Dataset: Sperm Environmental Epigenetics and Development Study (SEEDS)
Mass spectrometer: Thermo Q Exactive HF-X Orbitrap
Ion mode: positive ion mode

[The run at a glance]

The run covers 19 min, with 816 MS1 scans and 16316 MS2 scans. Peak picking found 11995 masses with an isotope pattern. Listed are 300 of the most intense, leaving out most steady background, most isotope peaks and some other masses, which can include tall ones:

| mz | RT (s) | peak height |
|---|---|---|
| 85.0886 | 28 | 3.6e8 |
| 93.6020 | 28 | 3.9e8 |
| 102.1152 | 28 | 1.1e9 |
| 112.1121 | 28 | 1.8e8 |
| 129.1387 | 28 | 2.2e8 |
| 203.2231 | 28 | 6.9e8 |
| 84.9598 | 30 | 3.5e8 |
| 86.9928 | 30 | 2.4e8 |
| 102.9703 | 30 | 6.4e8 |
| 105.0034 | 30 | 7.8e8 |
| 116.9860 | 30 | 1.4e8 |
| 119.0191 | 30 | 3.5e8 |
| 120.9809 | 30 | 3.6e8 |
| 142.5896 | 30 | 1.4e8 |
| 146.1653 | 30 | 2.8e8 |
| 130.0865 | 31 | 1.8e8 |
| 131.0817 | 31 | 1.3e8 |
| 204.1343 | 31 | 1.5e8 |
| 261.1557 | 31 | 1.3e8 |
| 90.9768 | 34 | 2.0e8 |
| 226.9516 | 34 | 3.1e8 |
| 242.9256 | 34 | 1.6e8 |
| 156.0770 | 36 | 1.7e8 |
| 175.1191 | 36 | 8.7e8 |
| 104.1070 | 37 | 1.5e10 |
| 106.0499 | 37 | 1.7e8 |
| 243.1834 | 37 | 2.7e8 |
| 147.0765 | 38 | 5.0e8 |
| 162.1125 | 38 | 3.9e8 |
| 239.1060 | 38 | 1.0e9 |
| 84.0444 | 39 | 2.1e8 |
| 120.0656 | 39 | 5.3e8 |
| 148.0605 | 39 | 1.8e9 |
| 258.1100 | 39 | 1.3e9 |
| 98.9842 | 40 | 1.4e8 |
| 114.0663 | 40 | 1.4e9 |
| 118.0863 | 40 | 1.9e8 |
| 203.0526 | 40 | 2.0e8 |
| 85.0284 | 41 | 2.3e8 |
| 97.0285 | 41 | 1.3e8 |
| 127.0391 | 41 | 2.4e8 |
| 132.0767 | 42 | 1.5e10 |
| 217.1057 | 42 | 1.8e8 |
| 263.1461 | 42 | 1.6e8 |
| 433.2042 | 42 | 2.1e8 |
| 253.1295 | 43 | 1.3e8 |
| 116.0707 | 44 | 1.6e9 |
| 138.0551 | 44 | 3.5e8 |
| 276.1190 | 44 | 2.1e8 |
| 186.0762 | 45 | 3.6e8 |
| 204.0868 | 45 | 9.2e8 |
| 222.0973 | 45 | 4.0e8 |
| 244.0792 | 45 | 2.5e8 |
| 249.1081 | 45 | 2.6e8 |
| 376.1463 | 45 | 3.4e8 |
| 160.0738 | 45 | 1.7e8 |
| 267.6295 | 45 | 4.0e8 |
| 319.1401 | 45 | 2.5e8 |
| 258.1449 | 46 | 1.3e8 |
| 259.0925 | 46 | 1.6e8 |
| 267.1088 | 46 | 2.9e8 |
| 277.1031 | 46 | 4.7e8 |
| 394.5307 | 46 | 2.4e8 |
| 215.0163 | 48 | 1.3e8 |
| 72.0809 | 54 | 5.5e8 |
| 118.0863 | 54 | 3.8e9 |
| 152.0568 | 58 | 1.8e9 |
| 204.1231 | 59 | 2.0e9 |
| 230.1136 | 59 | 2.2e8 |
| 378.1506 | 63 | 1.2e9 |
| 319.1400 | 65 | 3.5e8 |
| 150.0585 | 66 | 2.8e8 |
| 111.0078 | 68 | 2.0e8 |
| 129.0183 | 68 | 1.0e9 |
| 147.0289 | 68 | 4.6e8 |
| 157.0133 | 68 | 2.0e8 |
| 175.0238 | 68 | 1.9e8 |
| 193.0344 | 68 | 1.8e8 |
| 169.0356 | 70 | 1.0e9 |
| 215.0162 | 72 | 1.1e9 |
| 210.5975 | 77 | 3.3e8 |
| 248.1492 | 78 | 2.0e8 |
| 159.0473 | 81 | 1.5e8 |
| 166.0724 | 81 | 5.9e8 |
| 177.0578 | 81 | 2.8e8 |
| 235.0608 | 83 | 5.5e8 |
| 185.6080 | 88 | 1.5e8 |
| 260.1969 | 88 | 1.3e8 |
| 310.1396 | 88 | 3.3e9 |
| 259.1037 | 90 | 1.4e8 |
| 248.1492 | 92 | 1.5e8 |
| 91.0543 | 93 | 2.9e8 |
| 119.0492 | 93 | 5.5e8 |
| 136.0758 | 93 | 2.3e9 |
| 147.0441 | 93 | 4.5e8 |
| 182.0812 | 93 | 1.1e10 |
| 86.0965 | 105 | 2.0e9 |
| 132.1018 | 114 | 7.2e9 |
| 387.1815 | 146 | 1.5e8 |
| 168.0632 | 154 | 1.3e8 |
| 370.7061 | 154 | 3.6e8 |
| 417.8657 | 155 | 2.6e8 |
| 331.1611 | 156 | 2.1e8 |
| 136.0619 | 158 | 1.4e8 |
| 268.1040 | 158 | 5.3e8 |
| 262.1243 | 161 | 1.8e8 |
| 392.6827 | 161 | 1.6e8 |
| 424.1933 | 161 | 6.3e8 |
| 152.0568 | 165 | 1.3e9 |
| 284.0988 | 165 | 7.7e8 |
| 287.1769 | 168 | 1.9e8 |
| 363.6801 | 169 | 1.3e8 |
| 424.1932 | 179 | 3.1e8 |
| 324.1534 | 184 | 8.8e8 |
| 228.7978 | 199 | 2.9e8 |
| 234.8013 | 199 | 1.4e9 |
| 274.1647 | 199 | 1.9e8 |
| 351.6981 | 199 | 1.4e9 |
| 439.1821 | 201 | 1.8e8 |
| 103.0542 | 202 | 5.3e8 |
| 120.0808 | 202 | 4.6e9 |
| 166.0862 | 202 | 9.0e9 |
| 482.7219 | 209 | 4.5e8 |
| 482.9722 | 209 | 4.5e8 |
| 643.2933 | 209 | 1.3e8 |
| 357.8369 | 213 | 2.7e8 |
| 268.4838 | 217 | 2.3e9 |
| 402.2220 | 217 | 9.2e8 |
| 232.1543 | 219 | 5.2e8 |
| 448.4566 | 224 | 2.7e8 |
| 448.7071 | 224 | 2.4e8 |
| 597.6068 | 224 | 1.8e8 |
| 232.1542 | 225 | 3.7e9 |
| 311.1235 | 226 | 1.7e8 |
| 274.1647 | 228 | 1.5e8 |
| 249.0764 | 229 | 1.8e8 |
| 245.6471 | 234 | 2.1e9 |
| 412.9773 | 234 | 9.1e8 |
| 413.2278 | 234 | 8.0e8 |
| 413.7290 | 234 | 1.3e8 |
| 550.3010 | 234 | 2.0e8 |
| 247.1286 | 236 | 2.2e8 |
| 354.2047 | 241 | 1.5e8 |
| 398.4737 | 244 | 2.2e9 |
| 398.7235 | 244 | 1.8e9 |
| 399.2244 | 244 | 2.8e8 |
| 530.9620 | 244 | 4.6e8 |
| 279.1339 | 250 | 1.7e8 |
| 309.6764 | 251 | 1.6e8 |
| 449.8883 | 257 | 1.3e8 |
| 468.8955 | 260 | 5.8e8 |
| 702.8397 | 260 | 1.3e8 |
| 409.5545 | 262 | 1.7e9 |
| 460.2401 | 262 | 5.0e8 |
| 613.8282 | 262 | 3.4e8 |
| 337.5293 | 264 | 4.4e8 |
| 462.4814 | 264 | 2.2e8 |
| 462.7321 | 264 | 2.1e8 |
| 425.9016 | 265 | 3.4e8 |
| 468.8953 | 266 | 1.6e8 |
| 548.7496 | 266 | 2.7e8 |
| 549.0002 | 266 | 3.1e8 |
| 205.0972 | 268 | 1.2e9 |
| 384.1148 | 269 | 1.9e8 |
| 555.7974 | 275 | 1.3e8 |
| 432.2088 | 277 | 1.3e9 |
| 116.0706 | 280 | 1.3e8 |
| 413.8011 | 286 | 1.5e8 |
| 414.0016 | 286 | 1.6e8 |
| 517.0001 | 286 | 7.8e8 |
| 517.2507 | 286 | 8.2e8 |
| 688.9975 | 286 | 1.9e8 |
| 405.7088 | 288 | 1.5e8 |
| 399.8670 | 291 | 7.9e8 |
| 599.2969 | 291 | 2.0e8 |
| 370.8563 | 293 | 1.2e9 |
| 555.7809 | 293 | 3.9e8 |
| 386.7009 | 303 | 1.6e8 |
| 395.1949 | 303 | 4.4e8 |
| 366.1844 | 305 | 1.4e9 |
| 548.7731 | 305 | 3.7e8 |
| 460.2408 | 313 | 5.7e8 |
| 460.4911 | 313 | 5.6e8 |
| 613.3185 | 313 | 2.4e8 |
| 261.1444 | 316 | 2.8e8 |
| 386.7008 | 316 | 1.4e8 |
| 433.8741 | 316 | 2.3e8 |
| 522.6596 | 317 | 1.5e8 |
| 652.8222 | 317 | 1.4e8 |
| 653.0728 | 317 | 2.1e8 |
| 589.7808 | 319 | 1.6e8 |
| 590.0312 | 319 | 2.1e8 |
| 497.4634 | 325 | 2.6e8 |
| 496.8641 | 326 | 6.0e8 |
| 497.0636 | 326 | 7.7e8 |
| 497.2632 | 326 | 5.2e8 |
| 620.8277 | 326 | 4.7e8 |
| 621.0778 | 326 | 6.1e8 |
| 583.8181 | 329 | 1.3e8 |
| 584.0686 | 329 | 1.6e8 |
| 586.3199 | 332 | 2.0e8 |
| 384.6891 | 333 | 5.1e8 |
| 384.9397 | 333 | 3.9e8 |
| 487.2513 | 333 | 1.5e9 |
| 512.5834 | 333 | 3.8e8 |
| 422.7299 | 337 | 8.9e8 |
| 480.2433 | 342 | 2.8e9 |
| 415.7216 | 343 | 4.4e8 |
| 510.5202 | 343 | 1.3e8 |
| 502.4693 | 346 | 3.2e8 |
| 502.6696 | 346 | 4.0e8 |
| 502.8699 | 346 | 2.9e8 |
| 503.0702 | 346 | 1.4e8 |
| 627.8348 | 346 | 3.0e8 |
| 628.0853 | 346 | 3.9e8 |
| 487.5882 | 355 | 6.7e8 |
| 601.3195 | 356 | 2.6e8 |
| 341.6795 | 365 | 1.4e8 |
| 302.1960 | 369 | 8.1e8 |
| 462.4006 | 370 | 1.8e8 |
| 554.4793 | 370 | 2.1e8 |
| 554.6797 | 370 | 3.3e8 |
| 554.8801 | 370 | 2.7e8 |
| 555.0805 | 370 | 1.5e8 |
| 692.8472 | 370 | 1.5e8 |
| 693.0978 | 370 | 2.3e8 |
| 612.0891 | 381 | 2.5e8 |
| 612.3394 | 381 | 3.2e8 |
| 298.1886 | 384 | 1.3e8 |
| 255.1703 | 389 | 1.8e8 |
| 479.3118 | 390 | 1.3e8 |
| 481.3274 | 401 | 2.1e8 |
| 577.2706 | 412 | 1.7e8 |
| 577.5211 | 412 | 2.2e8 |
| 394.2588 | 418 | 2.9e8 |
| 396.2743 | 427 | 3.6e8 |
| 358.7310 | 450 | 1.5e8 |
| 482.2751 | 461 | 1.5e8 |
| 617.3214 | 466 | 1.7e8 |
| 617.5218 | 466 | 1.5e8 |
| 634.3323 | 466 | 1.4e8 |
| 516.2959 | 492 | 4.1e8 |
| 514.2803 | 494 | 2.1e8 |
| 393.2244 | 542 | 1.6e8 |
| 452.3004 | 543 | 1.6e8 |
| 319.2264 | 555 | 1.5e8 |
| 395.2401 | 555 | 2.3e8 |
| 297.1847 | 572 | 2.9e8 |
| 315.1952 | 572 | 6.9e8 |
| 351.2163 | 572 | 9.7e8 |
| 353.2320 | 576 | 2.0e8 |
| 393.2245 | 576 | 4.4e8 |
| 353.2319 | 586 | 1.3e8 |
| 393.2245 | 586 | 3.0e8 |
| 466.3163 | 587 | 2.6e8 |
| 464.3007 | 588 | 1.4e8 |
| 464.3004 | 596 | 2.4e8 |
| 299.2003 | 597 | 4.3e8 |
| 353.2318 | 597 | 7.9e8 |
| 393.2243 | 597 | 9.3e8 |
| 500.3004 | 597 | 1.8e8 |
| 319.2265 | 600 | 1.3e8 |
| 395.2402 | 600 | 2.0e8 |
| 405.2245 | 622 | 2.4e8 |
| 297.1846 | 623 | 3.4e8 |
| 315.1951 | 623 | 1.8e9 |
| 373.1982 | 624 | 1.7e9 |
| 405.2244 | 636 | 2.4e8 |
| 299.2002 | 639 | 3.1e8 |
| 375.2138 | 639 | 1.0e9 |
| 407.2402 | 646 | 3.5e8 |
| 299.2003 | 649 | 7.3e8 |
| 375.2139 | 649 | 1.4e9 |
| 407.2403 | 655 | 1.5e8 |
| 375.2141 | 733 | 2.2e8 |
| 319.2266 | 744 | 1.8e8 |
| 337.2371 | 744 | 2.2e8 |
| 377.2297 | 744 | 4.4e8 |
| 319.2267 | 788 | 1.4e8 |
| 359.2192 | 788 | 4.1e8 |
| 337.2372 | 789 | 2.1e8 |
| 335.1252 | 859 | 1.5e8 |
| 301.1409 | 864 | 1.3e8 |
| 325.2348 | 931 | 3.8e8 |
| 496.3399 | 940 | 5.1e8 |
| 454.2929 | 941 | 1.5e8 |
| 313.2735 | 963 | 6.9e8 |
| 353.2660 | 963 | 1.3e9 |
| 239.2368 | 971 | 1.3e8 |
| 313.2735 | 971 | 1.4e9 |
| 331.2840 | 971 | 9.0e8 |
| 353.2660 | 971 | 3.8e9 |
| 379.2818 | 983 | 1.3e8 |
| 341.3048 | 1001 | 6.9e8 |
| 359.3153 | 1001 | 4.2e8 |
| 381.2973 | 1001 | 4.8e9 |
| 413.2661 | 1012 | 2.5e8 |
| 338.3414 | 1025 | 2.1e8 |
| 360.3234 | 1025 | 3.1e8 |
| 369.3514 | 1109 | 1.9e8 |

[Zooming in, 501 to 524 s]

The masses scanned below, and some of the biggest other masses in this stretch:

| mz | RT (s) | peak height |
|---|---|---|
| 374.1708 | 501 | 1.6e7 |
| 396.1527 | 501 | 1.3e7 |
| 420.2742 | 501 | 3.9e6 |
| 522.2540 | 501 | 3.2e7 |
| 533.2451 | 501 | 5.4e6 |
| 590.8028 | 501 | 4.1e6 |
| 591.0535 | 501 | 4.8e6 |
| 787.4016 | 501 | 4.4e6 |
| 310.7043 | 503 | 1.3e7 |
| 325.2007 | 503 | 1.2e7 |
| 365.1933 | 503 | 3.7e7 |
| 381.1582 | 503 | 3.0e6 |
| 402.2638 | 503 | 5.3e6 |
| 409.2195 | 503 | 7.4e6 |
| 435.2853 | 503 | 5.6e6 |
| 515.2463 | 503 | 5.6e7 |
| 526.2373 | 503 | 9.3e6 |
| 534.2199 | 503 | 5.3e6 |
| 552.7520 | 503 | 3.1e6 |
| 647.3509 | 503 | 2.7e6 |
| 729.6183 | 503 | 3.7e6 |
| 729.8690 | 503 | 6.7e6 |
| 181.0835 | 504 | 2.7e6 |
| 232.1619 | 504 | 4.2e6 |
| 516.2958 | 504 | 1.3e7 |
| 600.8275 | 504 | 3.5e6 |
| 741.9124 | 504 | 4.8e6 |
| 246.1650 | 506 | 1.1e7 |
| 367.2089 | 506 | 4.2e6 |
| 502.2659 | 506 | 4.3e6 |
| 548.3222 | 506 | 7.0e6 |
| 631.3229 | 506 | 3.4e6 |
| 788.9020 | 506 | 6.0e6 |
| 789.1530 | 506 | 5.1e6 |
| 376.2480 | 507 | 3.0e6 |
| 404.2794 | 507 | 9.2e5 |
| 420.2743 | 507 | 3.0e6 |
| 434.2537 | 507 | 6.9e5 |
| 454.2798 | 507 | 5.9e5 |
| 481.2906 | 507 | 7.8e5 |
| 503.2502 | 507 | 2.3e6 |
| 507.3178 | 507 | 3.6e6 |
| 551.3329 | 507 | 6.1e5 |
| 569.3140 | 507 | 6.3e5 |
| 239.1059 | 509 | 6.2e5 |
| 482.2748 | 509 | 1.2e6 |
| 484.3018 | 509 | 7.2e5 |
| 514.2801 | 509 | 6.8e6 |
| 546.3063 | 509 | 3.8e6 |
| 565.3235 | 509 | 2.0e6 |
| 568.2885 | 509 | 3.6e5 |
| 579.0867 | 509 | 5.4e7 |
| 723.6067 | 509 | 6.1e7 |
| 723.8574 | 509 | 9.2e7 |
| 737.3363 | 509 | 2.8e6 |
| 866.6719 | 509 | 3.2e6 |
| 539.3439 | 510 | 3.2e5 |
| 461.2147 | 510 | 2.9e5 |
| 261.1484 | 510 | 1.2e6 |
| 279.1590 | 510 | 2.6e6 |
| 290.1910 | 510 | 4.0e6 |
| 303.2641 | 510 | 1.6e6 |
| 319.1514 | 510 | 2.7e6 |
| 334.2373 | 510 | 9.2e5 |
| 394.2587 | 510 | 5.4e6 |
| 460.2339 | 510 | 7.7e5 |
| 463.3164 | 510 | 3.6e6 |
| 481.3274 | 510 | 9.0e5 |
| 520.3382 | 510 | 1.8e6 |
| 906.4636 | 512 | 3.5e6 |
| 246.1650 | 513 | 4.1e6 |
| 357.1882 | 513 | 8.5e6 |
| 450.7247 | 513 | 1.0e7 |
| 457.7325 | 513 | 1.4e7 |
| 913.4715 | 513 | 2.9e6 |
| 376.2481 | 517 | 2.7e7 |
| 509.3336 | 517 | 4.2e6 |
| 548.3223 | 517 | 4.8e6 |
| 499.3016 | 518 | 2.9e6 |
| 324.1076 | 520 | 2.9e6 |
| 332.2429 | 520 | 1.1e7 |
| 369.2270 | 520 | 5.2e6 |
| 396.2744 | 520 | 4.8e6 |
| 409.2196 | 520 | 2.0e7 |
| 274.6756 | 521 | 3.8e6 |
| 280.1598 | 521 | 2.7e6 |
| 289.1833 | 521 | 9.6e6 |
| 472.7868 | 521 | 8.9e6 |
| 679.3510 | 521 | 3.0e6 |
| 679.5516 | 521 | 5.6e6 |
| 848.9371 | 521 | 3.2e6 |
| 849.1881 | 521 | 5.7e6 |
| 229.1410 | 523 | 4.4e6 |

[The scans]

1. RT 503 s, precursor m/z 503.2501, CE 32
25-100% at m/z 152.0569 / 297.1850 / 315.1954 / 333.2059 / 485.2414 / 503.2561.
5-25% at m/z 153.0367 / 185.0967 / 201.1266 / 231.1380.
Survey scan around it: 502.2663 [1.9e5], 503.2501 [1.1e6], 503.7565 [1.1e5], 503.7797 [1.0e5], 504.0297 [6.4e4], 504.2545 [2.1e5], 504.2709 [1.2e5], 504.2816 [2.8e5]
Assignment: Unknown.

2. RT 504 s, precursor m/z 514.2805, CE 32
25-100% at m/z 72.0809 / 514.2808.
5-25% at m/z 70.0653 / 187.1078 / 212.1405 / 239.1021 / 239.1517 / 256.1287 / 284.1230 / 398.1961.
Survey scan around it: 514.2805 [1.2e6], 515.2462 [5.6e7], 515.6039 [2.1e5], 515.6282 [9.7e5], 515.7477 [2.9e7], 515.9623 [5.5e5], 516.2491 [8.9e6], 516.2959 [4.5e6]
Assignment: Ion formula probably C29H40NO7+. This scan alone may not settle the call. Confidence 0.79.
Peaks: 70.0653 = C4H8N+; 72.0809 = C4H10N+; 239.1517 = C13H21NO3+•; 398.1961 = C23H28NO5+; 514.2808 = precursor

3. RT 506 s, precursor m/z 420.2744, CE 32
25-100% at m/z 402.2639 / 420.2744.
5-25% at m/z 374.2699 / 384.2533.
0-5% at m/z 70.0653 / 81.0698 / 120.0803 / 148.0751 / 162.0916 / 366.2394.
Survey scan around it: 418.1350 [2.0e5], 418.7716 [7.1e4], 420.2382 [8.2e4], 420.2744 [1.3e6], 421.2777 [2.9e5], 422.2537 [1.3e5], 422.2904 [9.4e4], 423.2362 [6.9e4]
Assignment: Composition C24H38NO5+; not identified further. Confidence 0.99.
Peaks: 70.0653 = C4H8N+; 81.0698 = C6H9+; 148.0751 = C9H10NO+; 162.0916 = C10H12NO+; 374.2699 = C23H36NO3+ loss of CH2O2; 384.2533 = C24H34NO3+ loss of 2 H2O; 402.2639 = C24H36NO4+ loss of H2O; 420.2744 = precursor

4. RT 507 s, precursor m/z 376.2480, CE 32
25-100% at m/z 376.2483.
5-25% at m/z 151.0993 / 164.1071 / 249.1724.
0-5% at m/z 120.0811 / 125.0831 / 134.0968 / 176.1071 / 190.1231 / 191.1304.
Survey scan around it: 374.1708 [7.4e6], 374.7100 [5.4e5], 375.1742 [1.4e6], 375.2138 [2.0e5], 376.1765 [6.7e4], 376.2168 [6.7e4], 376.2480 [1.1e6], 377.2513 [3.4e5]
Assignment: Composition C22H34NO4+; not identified further. Confidence 1.00.
Peaks: 120.0811 = C8H10N+; 134.0968 = C9H12N+; 151.0993 = C9H13NO+•; 164.1071 = C10H14NO+; 176.1071 = C11H14NO+; 190.1231 = C12H16NO+; 191.1304 = C12H17NO+•; 249.1724 = C15H23NO2+•; 376.2483 = precursor

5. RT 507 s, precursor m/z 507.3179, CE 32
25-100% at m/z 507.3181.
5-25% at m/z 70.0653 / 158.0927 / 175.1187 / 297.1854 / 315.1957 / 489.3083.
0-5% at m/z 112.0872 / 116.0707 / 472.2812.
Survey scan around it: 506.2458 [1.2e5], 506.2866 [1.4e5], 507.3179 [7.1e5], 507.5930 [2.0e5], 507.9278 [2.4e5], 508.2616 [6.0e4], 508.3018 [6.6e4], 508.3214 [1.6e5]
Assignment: C26H43N4O6+; most likely C26H42N4O6 as [M+H]+. No structure assigned. Confidence 0.81.
Peaks: 70.0653 = C4H8N+; 112.0872 = C5H10N3+; 116.0707 = C5H10NO2+; 158.0927 = C6H12N3O2+; 175.1187 = C6H15N4O2+; 297.1854 = C20H25O2+; 315.1957 = C20H27O3+; 472.2812 = C26H38N3O5+ loss of H2O + NH3; 489.3083 = C26H41N4O5+ loss of H2O; 507.3181 = precursor

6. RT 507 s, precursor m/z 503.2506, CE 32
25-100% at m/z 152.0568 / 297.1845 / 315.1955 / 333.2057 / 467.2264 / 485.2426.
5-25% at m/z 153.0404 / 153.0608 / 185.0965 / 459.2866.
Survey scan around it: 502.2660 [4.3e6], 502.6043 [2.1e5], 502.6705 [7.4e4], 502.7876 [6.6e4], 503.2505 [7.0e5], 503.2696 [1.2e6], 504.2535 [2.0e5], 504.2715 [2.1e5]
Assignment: No confident match or formula. The spectrum may be mixed.

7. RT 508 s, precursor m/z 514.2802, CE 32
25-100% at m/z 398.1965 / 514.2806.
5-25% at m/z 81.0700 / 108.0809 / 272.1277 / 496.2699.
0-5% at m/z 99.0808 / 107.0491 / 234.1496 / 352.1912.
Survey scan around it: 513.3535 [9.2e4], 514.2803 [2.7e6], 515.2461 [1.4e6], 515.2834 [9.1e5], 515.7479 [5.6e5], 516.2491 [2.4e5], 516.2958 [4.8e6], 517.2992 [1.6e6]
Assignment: Ion formula probably C29H40NO7+. Confidence 0.81.
Peaks: 81.0700 = C6H9+; 99.0808 = C6H11O+; 107.0491 = C7H7O+; 108.0809 = C7H10N+; 234.1496 = C14H20NO2+; 272.1277 = C16H18NO3+; 352.1912 = C22H26NO3+; 398.1965 = C23H28NO5+; 496.2699 = C29H38NO6+ loss of H2O; 514.2806 = precursor

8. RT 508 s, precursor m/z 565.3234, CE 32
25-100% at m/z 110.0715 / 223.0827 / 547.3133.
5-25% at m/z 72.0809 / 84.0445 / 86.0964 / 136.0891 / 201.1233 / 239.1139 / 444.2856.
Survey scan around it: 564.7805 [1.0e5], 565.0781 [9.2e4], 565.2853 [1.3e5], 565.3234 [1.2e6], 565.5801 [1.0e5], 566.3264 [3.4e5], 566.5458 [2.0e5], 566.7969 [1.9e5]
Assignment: C28H45N4O8+; most likely C28H44N4O8 as [M+H]+. No structure assigned. Confidence 0.76.
Peaks: 72.0809 = C4H10N+; 84.0445 = C4H6NO+; 86.0964 = C5H12N+; 110.0715 = C5H8N3+; 136.0891 = C9H12O+•; 201.1233 = C9H17N2O3+; 223.0827 = C9H11N4O3+; 239.1139 = C10H15N4O3+; 444.2856 = C25H38N3O4+; 547.3133 = C28H43N4O7+ loss of H2O

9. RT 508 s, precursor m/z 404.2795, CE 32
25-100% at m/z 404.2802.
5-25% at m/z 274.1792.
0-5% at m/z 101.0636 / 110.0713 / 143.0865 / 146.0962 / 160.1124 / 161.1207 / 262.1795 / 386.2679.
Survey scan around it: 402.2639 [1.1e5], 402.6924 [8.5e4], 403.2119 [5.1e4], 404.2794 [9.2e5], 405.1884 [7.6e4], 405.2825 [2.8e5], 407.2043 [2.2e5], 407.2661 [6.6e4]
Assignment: Ion formula probably C24H38NO4+.

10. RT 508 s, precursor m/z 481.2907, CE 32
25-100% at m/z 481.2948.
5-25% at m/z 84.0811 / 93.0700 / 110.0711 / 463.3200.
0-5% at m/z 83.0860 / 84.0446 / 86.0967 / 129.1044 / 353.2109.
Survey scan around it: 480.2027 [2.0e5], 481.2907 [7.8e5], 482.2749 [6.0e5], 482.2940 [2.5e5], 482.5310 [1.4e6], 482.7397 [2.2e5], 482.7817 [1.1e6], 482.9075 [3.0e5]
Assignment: Fragments with one fitting formula: 110.0711 C5H8N3+, 93.0700 C7H9+, 86.0967 C5H12N+, 84.0811 C5H10N+, 84.0446 C4H6NO+, 83.0860 C6H11+.

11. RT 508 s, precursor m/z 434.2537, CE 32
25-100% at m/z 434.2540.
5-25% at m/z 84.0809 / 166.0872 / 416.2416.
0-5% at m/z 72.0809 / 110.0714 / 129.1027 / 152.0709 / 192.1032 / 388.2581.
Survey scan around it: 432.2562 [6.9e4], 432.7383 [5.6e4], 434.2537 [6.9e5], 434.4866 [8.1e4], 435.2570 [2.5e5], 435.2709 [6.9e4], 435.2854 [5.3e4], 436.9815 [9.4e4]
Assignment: Ion formula probably C24H36NO6+. Confidence 0.58.
Peaks: 72.0809 = C4H10N+; 84.0809 = C5H10N+; 152.0709 = C8H10NO2+; 166.0872 = C9H12NO2+; 434.2540 = precursor

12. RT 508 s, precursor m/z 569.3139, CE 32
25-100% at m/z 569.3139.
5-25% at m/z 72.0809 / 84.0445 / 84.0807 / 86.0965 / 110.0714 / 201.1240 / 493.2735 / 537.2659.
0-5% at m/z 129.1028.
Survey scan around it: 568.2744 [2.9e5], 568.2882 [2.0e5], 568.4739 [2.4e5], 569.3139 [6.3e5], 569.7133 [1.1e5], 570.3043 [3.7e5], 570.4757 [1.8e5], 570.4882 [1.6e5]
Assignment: Candidate ion formulas, none certain: C22H45N6O11+, score 0.37. Fragments with one fitting formula: 129.1028 C6H13N2O+, 110.0714 C5H8N3+, 86.0965 C5H12N+, 84.0807 C5H10N+, 84.0445 C4H6NO+, 72.0809 C4H10N+.

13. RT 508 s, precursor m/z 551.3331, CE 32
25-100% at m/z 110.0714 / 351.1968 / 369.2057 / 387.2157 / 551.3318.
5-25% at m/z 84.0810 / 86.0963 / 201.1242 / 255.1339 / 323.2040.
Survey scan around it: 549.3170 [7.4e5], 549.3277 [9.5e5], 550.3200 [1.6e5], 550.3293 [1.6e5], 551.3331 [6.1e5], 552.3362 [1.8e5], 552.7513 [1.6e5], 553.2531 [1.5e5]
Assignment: Fragments with one fitting formula: 110.0714 C5H8N3+, 86.0963 C5H12N+, 84.0810 C5H10N+.

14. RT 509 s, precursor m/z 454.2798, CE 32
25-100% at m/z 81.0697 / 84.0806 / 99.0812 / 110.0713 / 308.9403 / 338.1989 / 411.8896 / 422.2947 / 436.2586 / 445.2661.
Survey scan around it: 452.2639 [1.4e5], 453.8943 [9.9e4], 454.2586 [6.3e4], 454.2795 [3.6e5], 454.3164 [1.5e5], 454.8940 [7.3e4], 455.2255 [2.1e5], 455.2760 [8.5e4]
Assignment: Fragments with one fitting formula: 110.0713 C5H8N3+, 84.0806 C5H10N+, 81.0697 C6H9+. The spectrum may be mixed.

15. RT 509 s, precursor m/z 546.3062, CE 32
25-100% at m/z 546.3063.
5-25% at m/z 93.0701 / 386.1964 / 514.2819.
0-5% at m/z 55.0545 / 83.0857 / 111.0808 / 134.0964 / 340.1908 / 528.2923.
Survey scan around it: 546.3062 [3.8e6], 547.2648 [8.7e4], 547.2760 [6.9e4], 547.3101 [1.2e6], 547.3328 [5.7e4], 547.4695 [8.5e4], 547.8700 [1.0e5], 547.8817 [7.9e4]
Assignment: Losses from the precursor: CH4O to 514.2819. Fragments with one fitting formula: 134.0964 C9H12N+, 111.0808 C7H11O+, 93.0701 C7H9+, 83.0857 C6H11+, 55.0545 C4H7+.

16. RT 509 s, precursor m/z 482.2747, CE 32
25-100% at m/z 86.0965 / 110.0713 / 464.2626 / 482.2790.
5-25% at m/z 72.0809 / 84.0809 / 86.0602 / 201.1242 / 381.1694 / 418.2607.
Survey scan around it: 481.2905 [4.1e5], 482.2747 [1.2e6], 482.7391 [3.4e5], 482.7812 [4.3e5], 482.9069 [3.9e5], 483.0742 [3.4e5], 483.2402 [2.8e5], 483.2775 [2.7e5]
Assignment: Fragments with one fitting formula: 110.0713 C5H8N3+, 86.0965 C5H12N+, 86.0602 C4H8NO+, 84.0809 C5H10N+, 72.0809 C4H10N+. The spectrum may be mixed.

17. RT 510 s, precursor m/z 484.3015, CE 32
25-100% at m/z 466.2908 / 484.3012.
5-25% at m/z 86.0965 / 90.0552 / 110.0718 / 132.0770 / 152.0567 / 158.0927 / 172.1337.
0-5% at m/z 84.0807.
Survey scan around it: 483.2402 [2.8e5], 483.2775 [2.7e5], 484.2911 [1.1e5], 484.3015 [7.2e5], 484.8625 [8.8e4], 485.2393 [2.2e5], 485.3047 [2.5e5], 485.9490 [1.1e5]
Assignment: Losses from the precursor: H2O to 466.2908. Fragments with one fitting formula: 172.1337 C9H18NO2+, 158.0927 C6H12N3O2+, 90.0552 C3H8NO2+, 86.0965 C5H12N+, 84.0807 C5H10N+.

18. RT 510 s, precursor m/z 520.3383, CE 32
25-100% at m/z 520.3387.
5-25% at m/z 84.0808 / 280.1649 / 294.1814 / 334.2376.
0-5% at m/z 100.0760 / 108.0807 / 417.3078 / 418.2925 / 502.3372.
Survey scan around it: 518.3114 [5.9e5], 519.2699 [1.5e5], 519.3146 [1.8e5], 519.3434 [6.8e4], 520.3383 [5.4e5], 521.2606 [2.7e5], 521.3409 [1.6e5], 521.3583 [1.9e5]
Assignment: Candidate ion formulas, none certain: C28H46N3O6+, score 0.31. Fragments with one fitting formula: 108.0807 C7H10N+, 100.0760 C5H10NO+, 84.0808 C5H10N+.

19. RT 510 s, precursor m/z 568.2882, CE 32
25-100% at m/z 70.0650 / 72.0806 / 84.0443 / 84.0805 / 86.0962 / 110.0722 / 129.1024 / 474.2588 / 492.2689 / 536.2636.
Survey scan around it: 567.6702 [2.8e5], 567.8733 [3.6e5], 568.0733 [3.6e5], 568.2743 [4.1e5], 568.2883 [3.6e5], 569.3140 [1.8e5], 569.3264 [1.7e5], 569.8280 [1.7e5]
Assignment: Losses from the precursor: CH4O to 536.2636. Fragments with one fitting formula: 129.1024 C6H13N2O+, 86.0962 C5H12N+, 84.0805 C5H10N+, 84.0443 C4H6NO+, 72.0806 C4H10N+, 70.0650 C4H8N+. The spectrum may be mixed.

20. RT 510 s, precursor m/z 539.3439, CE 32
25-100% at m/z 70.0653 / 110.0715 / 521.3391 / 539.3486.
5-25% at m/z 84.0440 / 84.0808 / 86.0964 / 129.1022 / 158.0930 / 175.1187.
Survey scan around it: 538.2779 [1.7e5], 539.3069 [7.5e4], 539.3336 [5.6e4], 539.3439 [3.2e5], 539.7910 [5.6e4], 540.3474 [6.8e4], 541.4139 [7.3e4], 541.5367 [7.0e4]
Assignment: Fragments with one fitting formula: 129.1022 C6H13N2O+, 110.0715 C5H8N3+, 86.0964 C5H12N+, 84.0808 C5H10N+, 84.0440 C4H6NO+, 70.0653 C4H8N+.

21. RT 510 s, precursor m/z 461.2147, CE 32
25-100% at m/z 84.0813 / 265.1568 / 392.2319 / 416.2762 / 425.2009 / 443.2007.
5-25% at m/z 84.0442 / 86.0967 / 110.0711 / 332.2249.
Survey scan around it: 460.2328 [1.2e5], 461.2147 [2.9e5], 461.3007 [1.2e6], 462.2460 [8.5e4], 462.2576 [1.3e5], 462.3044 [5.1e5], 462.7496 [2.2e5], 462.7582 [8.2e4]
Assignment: Fragments with one fitting formula: 110.0711 C5H8N3+, 86.0967 C5H12N+, 84.0813 C5H10N+, 84.0442 C4H6NO+. The spectrum may be mixed.

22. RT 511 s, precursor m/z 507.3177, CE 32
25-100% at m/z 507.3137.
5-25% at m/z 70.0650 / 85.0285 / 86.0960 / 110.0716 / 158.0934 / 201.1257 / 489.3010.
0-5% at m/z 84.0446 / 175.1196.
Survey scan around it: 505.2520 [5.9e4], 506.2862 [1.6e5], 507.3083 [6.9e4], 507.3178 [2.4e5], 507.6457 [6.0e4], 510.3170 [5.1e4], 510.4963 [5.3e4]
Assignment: Fragments with one fitting formula: 110.0716 C5H8N3+, 86.0960 C5H12N+, 85.0285 C4H5O2+, 84.0446 C4H6NO+, 70.0650 C4H8N+.

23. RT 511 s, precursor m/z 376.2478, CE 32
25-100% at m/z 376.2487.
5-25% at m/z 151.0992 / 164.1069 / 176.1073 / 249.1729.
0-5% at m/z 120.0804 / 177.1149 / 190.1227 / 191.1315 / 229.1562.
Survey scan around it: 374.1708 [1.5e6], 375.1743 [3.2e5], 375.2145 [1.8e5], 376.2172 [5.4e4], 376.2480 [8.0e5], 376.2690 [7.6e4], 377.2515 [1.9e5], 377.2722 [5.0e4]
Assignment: Composition C22H34NO4+; not identified further. Confidence 1.00.
Peaks: 120.0804 = C8H10N+; 151.0992 = C9H13NO+•; 164.1069 = C10H14NO+; 176.1073 = C11H14NO+; 190.1227 = C12H16NO+; 191.1315 = C12H17NO+•; 249.1729 = C15H23NO2+•; 376.2487 = precursor

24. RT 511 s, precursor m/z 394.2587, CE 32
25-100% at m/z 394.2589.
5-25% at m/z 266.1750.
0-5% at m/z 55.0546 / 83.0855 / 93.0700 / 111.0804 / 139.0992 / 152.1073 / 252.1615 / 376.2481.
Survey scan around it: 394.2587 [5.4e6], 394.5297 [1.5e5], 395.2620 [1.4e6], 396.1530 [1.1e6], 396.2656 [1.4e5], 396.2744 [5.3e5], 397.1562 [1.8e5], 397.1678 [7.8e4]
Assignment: Composition C22H36NO5+; not identified further. Confidence 0.98.
Peaks: 55.0546 = C4H7+; 83.0855 = C6H11+; 93.0700 = C7H9+; 111.0804 = C7H11O+; 152.1073 = C9H14NO+; 266.1750 = C15H24NO3+; 376.2481 = C22H34NO4+ loss of H2O; 394.2589 = precursor

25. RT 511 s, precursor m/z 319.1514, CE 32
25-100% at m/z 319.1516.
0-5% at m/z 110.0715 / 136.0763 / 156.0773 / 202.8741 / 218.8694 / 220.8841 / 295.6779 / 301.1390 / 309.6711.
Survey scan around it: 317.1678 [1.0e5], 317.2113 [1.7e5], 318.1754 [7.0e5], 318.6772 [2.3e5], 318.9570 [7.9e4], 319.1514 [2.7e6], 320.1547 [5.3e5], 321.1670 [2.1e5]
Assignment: Ion formula probably C16H24NaO5+. This scan alone may not settle the call.

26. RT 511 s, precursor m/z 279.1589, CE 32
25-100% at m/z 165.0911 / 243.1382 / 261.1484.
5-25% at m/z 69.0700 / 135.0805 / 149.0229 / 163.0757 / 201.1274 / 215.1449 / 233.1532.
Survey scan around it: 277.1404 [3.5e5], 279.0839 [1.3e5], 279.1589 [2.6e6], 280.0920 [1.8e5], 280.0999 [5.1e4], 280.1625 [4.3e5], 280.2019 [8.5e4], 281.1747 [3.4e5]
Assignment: C16H23O4+; most likely C16H22O4 as [M+H]+. No structure assigned. Confidence 0.71.
Peaks: 69.0700 = C5H9+; 135.0805 = C9H11O+; 149.0229 = C8H5O3+; 163.0757 = C10H11O2+; 165.0911 = C10H13O2+; 201.1274 = C14H17O+ loss of C2H6O3; 233.1532 = C15H21O2+ loss of CH2O2; 243.1382 = C16H19O2+ loss of 2 H2O; 261.1484 = C16H21O3+ loss of H2O

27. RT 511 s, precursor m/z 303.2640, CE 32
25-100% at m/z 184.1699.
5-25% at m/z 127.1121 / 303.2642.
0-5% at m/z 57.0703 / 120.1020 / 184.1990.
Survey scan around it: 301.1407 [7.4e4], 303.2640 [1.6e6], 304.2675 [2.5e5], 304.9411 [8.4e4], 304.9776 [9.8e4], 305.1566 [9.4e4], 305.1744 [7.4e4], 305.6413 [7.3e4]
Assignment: [M]+ of C16H35N2O3; best candidate, uncertain: CCCCCCCC(=O)NCCC[N+](C)(C)CC(O)CO. Confidence 0.51.
Structure candidates for C16H35N2O3 [M]+, most likely first: CCCCCCCC(=O)NCCC[N+](C)(C)CC(O)CO, p=0.51; other, p=0.49
Peaks: 127.1121 = C8H15O+; 184.1699 = C11H22NO+; 303.2642 = precursor

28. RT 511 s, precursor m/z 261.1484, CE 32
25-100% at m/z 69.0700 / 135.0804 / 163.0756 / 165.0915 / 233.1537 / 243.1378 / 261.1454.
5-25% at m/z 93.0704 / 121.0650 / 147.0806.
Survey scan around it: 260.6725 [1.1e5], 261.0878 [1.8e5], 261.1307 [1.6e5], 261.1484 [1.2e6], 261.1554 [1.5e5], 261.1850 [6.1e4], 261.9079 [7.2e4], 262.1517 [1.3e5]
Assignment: Comes out with scan 26, and the two masses fit one molecule, C16H22O4, as [M+H]+ there and [M+H-H2O]+ here. From this scan alone: Losses from the precursor: H2O to 243.1378, CO to 233.1537. Fragments with one fitting formula: 165.0915 C10H13O2+, 135.0804 C9H11O+, 121.0650 C8H9O+, 93.0704 C7H9+, 69.0700 C5H9+.

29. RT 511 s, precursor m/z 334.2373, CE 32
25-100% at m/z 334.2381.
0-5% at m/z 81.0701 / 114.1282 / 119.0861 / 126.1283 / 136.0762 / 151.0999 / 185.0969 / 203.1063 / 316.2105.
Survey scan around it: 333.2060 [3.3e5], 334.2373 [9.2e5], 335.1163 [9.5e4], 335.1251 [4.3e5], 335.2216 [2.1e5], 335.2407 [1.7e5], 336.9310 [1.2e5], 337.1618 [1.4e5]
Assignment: Ion formula probably C20H32NO3+. Another ion of the same compound would help confirm this. Confidence 0.79.
Peaks: 81.0701 = C6H9+; 119.0861 = C9H11+; 151.0999 = C9H13NO+•; 203.1063 = C13H15O2+; 334.2381 = precursor

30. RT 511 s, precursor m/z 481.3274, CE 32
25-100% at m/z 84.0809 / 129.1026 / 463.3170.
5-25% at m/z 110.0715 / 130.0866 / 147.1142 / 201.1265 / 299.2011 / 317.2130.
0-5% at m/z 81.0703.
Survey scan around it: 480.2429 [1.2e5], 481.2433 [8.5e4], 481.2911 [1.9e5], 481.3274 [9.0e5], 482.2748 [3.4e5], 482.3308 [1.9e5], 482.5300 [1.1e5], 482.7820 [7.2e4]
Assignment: Composition C26H45N2O6+; not identified further. Confidence 0.97.
Peaks: 81.0703 = C6H9+; 84.0809 = C5H10N+; 129.1026 = C6H13N2O+; 130.0866 = C6H12NO2+; 463.3170 = C26H43N2O5+ loss of H2O

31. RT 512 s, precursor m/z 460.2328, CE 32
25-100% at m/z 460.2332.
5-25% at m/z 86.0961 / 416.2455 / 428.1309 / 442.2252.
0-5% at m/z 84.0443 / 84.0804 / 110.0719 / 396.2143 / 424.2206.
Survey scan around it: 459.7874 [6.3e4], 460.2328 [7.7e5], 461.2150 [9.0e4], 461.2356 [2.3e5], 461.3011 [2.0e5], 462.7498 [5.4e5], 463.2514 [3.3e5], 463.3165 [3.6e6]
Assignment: Fragments with one fitting formula: 86.0961 C5H12N+, 84.0804 C5H10N+, 84.0443 C4H6NO+.

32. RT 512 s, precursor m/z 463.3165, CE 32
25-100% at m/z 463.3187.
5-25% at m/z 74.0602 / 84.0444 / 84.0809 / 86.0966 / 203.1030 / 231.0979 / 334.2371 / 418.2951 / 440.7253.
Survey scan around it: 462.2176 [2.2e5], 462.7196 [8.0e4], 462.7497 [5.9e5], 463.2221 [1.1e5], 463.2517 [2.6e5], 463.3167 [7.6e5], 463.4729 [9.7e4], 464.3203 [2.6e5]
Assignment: Ion formula probably C26H43N2O5+. This scan alone may not settle the call. Confidence 0.73. The spectrum may be mixed.
Peaks: 74.0602 = C3H8NO+; 84.0444 = C4H6NO+; 84.0809 = C5H10N+; 86.0966 = C5H12N+; 203.1030 = C8H15N2O4+; 231.0979 = C9H15N2O5+; 334.2371 = C20H32NO3+; 418.2951 = C25H40NO4+ loss of CH3NO; 463.3187 = precursor

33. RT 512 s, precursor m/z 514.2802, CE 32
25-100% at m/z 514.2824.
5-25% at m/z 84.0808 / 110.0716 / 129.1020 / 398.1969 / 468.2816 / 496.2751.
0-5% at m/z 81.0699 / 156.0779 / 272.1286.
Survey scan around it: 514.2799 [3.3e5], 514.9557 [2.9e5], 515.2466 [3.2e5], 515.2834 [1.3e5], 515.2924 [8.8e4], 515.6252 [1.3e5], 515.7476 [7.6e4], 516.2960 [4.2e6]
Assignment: Ion formula probably C29H40NO7+. This scan alone may not settle the call. Confidence 0.81. The spectrum may be mixed.
Peaks: 81.0699 = C6H9+; 84.0808 = C5H10N+; 272.1286 = C16H18NO3+; 398.1969 = C23H28NO5+; 514.2824 = precursor

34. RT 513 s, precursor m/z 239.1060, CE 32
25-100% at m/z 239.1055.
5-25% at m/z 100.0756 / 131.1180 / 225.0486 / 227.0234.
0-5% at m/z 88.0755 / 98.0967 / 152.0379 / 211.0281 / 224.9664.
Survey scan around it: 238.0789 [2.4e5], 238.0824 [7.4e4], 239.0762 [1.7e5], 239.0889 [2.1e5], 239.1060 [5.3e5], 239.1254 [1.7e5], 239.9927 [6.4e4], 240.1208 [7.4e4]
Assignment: Ion formula probably C8H19N2O4S+. Confidence 0.59. The spectrum may be mixed.
Peaks: 88.0755 = C4H10NO+; 98.0967 = C6H12N+; 100.0756 = C5H10NO+; 131.1180 = C6H15N2O+; 152.0379 = C4H10NO3S+ loss of C4H9NO; 239.1055 = precursor

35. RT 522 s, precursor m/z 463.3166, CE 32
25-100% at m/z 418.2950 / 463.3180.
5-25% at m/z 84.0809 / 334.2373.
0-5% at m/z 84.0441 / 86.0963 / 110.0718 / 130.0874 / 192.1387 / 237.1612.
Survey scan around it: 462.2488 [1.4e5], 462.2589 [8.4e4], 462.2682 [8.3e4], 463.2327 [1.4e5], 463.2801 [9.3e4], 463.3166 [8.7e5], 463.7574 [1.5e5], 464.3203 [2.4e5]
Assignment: Candidate ion formulas, none certain: C26H43N2O5+, score 0.72. Under C26H43N2O5+: fragments: 418.2950 C25H40NO4+, 334.2373 C20H32NO3+, 192.1387 C12H18NO+, 130.0874 C6H12NO2+, 86.0963 C5H12N+, 84.0809 C5H10N+, 84.0441 C4H6NO+. Losses from the precursor: CH3NO to 418.2950.

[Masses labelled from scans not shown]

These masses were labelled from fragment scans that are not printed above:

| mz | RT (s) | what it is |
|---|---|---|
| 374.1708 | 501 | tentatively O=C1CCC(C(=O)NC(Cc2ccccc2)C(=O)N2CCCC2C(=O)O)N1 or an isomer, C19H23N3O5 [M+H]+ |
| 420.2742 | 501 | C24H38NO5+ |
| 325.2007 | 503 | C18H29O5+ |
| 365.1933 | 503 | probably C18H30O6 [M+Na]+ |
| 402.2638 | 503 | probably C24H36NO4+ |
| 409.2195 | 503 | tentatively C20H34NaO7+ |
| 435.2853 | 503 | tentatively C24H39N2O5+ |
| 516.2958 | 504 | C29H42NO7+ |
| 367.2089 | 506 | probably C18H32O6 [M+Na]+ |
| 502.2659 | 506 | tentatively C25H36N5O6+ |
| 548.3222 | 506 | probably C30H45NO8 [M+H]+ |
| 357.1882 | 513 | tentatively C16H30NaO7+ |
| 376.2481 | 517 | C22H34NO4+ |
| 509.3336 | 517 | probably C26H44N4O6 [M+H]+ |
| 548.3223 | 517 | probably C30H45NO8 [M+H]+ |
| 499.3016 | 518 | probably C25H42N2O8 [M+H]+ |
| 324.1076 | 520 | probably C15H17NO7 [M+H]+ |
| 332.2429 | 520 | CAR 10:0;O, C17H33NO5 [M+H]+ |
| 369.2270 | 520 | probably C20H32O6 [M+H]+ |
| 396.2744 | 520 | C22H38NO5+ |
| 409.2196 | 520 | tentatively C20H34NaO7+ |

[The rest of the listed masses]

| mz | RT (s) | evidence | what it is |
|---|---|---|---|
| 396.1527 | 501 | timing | probably [M+Na]+ of the molecule that gives 374.1708 (C19H23N3O5) |
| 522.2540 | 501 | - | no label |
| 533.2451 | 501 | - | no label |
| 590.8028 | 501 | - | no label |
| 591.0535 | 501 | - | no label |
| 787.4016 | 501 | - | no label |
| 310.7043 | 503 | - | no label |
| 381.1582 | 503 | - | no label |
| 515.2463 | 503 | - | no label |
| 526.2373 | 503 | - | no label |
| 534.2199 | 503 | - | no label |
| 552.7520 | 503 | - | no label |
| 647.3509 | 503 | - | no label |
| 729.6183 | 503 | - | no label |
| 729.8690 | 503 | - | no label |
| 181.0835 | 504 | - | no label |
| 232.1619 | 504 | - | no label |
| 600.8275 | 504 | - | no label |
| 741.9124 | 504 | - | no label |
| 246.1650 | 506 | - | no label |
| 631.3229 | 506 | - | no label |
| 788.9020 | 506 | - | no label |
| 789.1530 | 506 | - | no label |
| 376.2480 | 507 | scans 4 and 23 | C22H34NO4+ |
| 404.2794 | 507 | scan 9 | tentatively C24H38NO4+ |
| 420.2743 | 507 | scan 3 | C24H38NO5+ |
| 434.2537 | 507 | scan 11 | tentatively C24H36NO6+ |
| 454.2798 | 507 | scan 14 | no label |
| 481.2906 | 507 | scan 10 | no label |
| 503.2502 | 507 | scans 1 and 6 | no label |
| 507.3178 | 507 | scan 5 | probably C26H42N4O6 [M+H]+ |
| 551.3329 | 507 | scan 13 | no label |
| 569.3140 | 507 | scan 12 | no label |
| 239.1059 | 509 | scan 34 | tentatively C8H19N2O4S+ (the spectrum may be mixed) |
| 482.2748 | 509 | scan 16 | no label |
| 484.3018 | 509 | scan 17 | no label |
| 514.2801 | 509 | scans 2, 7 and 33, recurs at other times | tentatively C29H40NO7+ (perhaps background, or a peak's tail) |
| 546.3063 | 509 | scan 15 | no label |
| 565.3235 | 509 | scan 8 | probably C28H44N4O8 [M+H]+ |
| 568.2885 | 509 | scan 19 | no label |
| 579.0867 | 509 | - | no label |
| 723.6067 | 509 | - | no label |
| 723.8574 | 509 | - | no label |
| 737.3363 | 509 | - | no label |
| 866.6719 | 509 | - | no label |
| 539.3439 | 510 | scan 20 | no label |
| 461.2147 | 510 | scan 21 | no label |
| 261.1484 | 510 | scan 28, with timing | probably [M+H-H2O]+ of the molecule that gives 279.1590 (C16H22O4) |
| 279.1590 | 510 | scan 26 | probably C16H22O4 [M+H]+ |
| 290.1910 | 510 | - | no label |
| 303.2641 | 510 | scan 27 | tentatively CCCCCCCC(=O)NCCC[N+](C)(C)CC(O)CO, C16H35N2O3 [M]+ |
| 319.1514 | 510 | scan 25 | tentatively C16H24NaO5+ |
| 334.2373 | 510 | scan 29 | tentatively C20H32NO3+ |
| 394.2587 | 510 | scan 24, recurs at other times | C22H36NO5+ (perhaps background, or a peak's tail) |
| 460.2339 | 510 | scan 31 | no label |
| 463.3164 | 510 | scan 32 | tentatively C26H43N2O5+ (the spectrum may be mixed) |
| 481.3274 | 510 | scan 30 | C26H45N2O6+ |
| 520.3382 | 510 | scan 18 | no label |
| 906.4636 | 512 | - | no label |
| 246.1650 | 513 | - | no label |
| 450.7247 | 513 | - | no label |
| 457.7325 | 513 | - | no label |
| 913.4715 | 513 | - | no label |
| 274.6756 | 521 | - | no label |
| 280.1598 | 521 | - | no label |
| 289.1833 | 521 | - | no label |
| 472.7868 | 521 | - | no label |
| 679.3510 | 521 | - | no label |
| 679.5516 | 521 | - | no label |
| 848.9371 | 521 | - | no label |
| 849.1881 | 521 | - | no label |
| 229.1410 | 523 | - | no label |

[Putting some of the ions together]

- At 501 s, 2 masses probably come from one molecule, tentatively O=C1CCC(C(=O)NC(Cc2ccccc2)C(=O)N2CCCC2C(=O)O)N1 or an isomer (C19H23N3O5): 374.1708 [M+H]+ and 396.1527 [M+Na]+.
- At 510 s, 2 masses probably come from one molecule, C16H22O4: 279.1590 [M+H]+ and 261.1484 [M+H-H2O]+.